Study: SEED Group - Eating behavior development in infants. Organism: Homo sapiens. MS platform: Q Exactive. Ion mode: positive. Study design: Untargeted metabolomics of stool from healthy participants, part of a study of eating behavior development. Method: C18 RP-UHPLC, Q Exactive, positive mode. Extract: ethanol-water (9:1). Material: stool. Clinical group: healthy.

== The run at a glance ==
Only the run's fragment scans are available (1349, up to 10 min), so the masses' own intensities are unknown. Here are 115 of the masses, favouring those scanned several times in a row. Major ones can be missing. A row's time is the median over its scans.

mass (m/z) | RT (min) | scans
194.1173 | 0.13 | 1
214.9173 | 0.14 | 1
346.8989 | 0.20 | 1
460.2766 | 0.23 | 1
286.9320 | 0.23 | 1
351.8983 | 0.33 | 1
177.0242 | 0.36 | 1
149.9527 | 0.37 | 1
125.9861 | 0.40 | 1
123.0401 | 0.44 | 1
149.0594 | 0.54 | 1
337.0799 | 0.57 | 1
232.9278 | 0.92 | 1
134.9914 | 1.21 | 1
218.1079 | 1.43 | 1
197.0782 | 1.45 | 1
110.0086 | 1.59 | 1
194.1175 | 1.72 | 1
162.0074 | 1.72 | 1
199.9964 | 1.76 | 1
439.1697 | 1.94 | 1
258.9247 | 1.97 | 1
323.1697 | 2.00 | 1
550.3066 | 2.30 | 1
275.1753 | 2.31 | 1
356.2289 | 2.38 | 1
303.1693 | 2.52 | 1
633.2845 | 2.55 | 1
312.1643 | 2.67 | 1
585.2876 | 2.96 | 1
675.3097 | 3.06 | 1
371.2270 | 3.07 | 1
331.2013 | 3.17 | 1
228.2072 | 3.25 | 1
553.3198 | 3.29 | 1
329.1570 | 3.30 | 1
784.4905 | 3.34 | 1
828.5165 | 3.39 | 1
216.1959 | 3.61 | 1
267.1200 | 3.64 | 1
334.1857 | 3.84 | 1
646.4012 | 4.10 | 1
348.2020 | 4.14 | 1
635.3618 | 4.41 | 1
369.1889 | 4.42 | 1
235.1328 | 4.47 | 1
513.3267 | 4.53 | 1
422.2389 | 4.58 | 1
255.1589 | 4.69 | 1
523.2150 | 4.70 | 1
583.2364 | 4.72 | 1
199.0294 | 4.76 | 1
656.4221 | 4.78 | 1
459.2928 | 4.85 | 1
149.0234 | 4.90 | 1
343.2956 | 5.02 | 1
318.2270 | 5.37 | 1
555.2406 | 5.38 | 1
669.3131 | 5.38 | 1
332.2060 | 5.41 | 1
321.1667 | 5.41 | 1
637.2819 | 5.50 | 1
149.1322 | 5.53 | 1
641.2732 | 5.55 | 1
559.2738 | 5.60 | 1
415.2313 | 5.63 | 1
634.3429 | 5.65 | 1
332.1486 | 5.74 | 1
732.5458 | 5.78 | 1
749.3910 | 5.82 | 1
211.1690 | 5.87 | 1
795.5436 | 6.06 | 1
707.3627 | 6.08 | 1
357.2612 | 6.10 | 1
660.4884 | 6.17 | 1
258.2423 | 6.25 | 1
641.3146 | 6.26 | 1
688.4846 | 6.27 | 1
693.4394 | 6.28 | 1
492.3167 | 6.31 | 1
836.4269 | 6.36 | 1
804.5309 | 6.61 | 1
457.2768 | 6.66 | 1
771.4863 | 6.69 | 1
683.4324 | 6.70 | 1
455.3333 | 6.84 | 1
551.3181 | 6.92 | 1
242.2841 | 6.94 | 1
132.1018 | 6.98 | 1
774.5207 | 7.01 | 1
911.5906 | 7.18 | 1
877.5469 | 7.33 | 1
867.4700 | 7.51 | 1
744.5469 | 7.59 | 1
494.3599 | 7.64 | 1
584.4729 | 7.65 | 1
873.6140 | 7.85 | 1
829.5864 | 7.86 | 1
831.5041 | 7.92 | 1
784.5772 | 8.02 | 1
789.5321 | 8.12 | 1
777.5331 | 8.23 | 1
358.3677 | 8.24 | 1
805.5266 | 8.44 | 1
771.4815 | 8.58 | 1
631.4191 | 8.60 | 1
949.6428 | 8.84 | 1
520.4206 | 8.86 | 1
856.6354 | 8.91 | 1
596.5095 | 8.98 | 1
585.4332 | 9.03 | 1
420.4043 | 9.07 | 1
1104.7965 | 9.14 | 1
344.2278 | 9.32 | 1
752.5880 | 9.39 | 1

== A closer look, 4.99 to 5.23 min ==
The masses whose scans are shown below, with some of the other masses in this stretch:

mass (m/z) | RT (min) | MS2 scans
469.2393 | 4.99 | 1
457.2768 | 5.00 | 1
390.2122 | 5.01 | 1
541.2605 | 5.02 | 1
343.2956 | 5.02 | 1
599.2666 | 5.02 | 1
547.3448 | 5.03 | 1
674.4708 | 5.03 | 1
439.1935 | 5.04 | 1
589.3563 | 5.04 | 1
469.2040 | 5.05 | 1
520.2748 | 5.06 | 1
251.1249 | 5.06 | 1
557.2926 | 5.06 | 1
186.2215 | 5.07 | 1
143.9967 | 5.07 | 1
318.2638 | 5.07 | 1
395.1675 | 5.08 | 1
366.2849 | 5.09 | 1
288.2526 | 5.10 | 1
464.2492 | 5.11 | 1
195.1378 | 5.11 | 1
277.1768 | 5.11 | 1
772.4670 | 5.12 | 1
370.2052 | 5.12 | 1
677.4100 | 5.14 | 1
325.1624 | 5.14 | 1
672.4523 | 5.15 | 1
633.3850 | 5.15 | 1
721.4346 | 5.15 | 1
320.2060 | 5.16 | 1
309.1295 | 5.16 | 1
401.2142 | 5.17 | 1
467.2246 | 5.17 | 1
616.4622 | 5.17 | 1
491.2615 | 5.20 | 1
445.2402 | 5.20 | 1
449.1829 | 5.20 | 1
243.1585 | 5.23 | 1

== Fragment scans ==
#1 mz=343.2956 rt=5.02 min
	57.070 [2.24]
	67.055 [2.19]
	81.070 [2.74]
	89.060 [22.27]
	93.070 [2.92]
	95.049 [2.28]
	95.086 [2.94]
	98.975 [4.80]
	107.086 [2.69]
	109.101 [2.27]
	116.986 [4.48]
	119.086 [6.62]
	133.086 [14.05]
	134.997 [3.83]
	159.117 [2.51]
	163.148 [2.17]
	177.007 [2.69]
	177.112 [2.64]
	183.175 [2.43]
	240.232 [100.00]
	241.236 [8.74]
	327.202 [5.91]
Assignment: Composition C19H39N2O3+; not identified further. Class: Carboxylic acids and derivatives.

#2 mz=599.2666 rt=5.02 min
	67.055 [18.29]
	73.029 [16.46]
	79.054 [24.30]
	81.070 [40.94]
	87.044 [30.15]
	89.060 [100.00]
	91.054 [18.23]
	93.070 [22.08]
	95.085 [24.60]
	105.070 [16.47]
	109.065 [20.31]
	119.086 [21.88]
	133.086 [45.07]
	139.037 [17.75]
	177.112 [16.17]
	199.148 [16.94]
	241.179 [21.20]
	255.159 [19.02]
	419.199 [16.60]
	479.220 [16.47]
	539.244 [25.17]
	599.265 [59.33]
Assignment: Precursor loses C2H4O2 to 539.244. Best ion formula, uncertain: C27H44NaO13+. Another ion of the same compound would help confirm this.

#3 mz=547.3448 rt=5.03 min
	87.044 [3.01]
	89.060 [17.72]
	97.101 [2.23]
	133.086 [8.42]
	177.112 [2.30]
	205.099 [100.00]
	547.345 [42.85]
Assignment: Ion C26H52NaO10+, likely [M+Na]+ of C26H52O10; structure open. Class: Fatty Acyls. Another ion of the same compound would help confirm this.

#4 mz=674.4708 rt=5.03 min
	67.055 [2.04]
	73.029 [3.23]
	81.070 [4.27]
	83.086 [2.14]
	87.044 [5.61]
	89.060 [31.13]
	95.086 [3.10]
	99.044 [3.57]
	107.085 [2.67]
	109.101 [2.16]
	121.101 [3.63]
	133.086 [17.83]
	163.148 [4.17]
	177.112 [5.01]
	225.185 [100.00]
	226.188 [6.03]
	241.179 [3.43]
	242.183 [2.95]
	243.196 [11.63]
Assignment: Ion C32H68NO13+, likely [M+NH4]+ of C32H64O13; structure open. Class: Fatty Acyls.
Structure candidates for C32H64O13 [M+NH4]+, most likely first: 0.12 O=C(CCCCCCCCCCCO)OCCOCCOCCOCCOCCOCCOCCOCCOCCOCCO (in silico); 0.03 O=C(O)CCCCCCCCCCCOCCOCCOCCOCCOCCOCCOCCOCCOCCOCCO (in silico); 0.85 not listed

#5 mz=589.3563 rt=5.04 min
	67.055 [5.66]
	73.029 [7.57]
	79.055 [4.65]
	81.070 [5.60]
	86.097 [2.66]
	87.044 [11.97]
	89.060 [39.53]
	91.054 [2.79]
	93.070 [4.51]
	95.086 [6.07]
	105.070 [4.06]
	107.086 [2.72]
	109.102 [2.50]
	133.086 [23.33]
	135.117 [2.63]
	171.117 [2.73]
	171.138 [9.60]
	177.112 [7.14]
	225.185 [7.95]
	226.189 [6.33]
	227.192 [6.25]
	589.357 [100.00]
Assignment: Low-mass fragments fit 171.138 C10H19O2+, 95.086 C7H11+, 89.060 C4H9O2+, 87.044 C4H7O2+, 73.029 C3H5O2+. Tentative formulas, best first: C30H53O11+, score 0.30.

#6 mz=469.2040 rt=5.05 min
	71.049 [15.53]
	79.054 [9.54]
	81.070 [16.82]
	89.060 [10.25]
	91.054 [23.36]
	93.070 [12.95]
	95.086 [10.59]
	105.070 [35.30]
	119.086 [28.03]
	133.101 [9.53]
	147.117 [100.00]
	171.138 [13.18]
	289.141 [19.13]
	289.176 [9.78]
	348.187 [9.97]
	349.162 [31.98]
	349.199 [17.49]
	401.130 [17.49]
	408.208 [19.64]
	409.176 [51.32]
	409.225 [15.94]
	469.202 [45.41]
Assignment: Precursor loses C6H12O6 to 289.141. Ion C21H34NaO10+, likely [M+Na]+ of C21H34O10; structure open. Class: Carboxylic acids and derivatives.

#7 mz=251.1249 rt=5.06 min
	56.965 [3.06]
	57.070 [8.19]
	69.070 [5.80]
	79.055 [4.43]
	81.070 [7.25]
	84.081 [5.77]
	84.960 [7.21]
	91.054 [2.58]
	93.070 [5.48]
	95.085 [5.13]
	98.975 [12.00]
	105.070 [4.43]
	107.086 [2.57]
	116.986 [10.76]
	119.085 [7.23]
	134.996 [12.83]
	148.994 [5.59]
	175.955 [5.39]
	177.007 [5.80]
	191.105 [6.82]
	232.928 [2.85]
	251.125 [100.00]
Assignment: Precursor loses C2H4O2 to 191.105. Low-mass fragments fit 93.070 C7H9+, 84.081 C5H10N+, 81.070 C6H9+, 69.070 C5H9+, 57.070 C4H9+.

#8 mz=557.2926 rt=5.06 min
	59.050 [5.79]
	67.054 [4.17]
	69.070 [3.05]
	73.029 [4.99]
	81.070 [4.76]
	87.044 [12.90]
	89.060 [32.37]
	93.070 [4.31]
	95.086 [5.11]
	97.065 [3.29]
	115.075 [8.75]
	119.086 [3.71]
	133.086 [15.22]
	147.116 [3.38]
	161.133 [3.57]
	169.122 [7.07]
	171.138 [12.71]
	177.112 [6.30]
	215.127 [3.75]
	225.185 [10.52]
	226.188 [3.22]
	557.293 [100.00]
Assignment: Low-mass fragments fit 171.138 C10H19O2+, 169.122 C10H17O2+, 89.060 C4H9O2+, 87.044 C4H7O2+, 59.050 C3H7O+. Tentative formulas, best first: C28H45O11+, score 0.20.

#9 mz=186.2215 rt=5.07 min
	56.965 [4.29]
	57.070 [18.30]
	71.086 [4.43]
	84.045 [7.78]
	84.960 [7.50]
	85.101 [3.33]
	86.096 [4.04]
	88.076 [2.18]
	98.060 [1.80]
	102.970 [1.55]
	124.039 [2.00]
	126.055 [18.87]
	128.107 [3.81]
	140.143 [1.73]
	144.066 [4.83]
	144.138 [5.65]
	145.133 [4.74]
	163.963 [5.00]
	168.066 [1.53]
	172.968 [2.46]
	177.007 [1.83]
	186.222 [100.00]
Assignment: Composition C12H28N+; not identified further.

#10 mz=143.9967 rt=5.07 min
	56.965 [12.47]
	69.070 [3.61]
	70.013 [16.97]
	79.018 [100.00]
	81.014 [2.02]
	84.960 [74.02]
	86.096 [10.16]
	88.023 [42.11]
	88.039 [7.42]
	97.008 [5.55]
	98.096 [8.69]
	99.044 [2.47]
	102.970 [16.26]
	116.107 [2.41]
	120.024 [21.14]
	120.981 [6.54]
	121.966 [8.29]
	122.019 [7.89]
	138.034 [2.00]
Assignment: Low-mass fragments fit 79.018 C5H3O+.

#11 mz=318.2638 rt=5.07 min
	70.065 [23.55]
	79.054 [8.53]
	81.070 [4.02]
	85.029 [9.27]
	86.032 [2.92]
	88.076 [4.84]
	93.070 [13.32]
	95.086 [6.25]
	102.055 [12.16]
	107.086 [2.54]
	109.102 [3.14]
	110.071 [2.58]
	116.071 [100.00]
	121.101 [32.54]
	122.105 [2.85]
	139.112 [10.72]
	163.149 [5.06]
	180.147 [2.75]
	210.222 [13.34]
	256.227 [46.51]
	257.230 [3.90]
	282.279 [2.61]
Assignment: Best ion formula, uncertain: C17H36NO4+.

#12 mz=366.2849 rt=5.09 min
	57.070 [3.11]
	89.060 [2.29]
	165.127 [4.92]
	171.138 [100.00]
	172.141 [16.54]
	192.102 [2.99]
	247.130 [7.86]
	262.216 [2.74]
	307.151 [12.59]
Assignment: Likely 2-[2-[2-(2-ethoxyethoxy)ethoxy]ethoxy]ethyl octanoate, CCCCCCCC(=O)OCCOCCOCCOCCOCC (C18H36O6, [M+NH4]+). Class: Fatty Acyls.
Structure candidates for C18H36O6 [M+NH4]+, most likely first: 0.74 2-[2-[2-(2-ethoxyethoxy)ethoxy]ethoxy]ethyl octanoate, CCCCCCCC(=O)OCCOCCOCCOCCOCC; 0.26 not listed

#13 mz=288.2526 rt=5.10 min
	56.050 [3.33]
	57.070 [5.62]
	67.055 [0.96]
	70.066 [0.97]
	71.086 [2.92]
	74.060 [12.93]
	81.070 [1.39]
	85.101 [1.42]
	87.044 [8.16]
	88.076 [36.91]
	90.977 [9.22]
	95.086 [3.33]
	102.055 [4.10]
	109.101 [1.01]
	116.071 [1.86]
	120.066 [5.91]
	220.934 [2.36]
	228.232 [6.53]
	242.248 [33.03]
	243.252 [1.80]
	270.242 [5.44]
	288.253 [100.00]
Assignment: Precursor loses H2O to 270.242, CH2O2 to 242.248, C2H4O2 to 228.232. Ion C16H34NO3+, likely [M+H]+ of C16H33NO3; structure open. Class: Carboxylic acids and derivatives.
Structure candidates for C16H33NO3 [M+H]+, most likely first: 0.25 2-[dodecyl(2-hydroxyethyl)amino]acetic acid, CCCCCCCCCCCCN(CCO)CC(=O)O; 0.75 not listed

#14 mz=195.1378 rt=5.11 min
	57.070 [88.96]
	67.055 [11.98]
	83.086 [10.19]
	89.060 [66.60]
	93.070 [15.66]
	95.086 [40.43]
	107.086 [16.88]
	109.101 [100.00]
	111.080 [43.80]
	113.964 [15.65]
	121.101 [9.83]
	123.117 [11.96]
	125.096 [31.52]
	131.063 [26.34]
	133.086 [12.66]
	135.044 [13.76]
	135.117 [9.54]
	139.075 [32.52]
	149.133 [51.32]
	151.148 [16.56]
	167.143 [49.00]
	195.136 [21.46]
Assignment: Composition C12H19O2+; not identified further.

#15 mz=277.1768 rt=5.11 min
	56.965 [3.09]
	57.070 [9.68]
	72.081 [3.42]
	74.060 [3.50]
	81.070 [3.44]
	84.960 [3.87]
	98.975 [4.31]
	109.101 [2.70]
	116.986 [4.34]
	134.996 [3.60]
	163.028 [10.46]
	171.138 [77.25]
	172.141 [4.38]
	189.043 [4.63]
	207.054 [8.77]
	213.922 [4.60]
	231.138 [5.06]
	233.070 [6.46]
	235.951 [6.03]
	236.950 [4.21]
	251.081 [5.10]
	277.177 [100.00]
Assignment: Ion C15H26NaO3+, likely [M+Na]+ of C15H26O3; structure open. A better scan would help confirm this.
Structure candidates for C15H26O3 [M+Na]+, most likely first: 0.38 6-Acetoxydihydrotheaspirane, CC(=O)OC1(C)CCCC(C)(C)C12CCC(C)O2; 0.62 not listed

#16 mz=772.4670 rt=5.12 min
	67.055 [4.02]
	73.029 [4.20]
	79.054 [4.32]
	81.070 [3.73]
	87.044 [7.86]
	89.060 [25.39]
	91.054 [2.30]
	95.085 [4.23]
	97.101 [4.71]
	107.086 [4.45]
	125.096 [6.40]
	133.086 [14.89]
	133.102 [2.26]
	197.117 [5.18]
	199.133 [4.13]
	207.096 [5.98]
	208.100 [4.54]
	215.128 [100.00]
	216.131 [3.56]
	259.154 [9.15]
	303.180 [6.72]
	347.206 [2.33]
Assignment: Low-mass fragments fit 125.096 C8H13O+, 89.060 C4H9O2+, 87.044 C4H7O2+.

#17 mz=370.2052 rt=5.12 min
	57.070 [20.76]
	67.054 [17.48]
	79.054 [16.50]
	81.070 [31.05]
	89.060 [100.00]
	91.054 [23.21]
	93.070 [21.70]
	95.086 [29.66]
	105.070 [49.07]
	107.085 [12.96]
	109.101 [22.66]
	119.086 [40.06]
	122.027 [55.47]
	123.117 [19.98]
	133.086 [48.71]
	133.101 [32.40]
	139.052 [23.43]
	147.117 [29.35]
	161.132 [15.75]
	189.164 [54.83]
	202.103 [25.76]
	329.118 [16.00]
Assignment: Ion C19H32NO4S+, likely [M+H]+ of C19H31NO4S; structure open.
Structure candidates for C19H31NO4S [M+H]+, most likely first: 0.14 CCCCCCCC=CC=CC=CC(CC(=O)O)SCC(N)C(=O)O (in silico); 0.86 not listed

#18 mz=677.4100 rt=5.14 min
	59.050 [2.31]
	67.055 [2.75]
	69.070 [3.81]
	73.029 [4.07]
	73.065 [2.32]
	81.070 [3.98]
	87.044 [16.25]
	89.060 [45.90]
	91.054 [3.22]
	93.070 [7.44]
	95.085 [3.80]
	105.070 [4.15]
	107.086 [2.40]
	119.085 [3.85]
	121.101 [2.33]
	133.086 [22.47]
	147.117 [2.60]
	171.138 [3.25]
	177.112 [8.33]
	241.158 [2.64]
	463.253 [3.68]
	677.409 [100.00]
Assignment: Low-mass fragments fit 105.070 C8H9+, 93.070 C7H9+, 89.060 C4H9O2+, 87.044 C4H7O2+, 73.029 C3H5O2+. Tentative formulas, best first: C34H61O13+, score 0.59. The first would be C34H60O13 as [M+H]+.

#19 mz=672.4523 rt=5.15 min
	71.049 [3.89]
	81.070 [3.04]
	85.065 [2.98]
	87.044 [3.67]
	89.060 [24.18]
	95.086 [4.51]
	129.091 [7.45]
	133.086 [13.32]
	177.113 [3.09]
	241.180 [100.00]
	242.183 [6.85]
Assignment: Ion C32H66NO13+, likely [M+NH4]+ of C32H62O13; structure open.

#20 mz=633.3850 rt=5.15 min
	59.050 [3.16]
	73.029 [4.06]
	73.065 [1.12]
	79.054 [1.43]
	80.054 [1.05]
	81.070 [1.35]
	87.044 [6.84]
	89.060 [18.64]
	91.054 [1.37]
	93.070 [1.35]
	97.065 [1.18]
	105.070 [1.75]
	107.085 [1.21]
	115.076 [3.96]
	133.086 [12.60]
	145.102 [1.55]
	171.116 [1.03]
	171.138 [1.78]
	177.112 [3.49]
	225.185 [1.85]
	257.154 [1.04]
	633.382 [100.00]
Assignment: Best ion formula, uncertain: C30H58NaO12+. Another ion of the same compound would help confirm this.

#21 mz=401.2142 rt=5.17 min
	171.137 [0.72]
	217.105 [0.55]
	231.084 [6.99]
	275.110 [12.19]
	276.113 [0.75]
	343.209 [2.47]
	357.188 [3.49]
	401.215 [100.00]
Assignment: Ion C18H34NaO8+, likely [M+Na]+ of C18H34O8; structure open. Class: Carboxylic acids and derivatives.
Structure candidates for C18H34O8 [M+Na]+, most likely first: 0.48 CCCCCCCC(=O)OCCOCCOCCOCCOCC(=O)O; 0.25 CCCCC(CC)C(=O)OCCOCCOCCOCCOCC(=O)O; 0.27 not listed

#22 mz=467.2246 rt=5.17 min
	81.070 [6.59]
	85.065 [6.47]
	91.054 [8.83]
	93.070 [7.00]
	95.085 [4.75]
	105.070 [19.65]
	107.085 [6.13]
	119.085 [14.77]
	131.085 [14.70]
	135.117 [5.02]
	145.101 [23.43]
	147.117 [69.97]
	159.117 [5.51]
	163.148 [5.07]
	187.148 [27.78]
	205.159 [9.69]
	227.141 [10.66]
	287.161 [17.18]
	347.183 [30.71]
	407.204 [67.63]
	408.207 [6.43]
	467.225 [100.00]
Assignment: Precursor loses C2H4O2 to 407.204, C6H12O6 to 287.161. Ion C22H36NaO9+, likely [M+Na]+ of C22H36O9; structure open.

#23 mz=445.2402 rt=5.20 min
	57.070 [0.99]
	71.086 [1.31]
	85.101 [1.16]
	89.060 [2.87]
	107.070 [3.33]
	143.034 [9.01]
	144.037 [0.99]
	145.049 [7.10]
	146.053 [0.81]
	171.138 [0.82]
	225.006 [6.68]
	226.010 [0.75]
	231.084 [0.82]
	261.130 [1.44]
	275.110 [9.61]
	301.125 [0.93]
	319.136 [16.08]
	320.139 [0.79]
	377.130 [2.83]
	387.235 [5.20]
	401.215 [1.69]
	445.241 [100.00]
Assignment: Ion C20H38NaO9+, likely [M+Na]+ of C20H38O9; structure open. Class: Carboxylic acids and derivatives.
Structure candidates for C20H38O9 [M+Na]+, most likely first: 0.49 CCCCCCCC(=O)OCCOCCOCCOCCOCCOCC(=O)O; 0.22 CCCCC(CC)C(=O)OCCOCCOCCOCCOCCOCC(=O)O; 0.29 not listed

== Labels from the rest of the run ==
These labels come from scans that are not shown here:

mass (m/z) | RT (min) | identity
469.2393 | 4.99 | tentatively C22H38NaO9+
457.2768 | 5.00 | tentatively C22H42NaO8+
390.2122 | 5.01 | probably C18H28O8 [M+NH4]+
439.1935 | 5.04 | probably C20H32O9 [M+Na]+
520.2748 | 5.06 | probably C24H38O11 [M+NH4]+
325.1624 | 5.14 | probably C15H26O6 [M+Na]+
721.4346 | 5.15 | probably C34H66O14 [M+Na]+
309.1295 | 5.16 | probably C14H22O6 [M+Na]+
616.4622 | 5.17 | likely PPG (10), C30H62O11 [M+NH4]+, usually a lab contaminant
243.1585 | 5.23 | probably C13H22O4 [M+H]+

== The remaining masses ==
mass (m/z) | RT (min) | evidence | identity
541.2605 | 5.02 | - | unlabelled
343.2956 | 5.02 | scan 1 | C19H39N2O3+
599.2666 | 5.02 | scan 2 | tentatively C27H44NaO13+
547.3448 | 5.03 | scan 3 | probably C26H52O10 [M+Na]+
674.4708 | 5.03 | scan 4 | probably C32H64O13 [M+NH4]+
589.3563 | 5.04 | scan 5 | unlabelled
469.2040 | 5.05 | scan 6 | probably C21H34O10 [M+Na]+
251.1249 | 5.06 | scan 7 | unlabelled
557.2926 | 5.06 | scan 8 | unlabelled
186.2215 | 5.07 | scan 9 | probably C12H28N+
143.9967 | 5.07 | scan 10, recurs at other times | unlabelled (perhaps background, or a peak's tail)
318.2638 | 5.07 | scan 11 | tentatively C17H36NO4+
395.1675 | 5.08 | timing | probably [M+Na]+ of the molecule that gives 390.2122 (C18H28O8)
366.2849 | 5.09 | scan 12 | likely 2-[2-[2-(2-ethoxyethoxy)ethoxy]ethoxy]ethyl octanoate, C18H36O6 [M+NH4]+, usually a lab contaminant
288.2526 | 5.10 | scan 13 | probably C16H33NO3 [M+H]+
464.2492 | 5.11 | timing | probably [M+NH4]+ of the molecule that gives 469.2040 (C21H34O10)
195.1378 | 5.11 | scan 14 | C12H19O2+
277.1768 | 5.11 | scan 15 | probably C15H26O3 [M+Na]+
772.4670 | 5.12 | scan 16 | unlabelled
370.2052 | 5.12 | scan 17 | probably C19H31NO4S [M+H]+
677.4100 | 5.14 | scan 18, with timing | probably [M+Na]+ of the molecule that gives 672.4523 (C32H62O13)
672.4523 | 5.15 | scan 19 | probably C32H62O13 [M+NH4]+
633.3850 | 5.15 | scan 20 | tentatively C30H58NaO12+
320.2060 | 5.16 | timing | probably [M+NH4]+ of the molecule that gives 325.1624 (C15H26O6)
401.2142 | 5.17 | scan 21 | probably C18H34O8 [M+Na]+
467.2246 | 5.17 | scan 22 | probably C22H36O9 [M+Na]+
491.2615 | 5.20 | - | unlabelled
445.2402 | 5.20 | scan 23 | probably C20H38O9 [M+Na]+
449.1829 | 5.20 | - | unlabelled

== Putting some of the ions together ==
- At 5.01 min, 2 masses probably come from one molecule, C18H28O8: 390.2122 [M+NH4]+ and 395.1675 [M+Na]+.
- At 5.05 min, 2 masses probably come from one molecule, C21H34O10: 469.2040 [M+Na]+ and 464.2492 [M+NH4]+.
- At 5.14 min, 2 masses probably come from one molecule, C15H26O6: 325.1624 [M+Na]+ and 320.2060 [M+NH4]+.
- At 5.15 min, 2 masses probably come from one molecule, C32H62O13: 672.4523 [M+NH4]+ and 677.4100 [M+Na]+.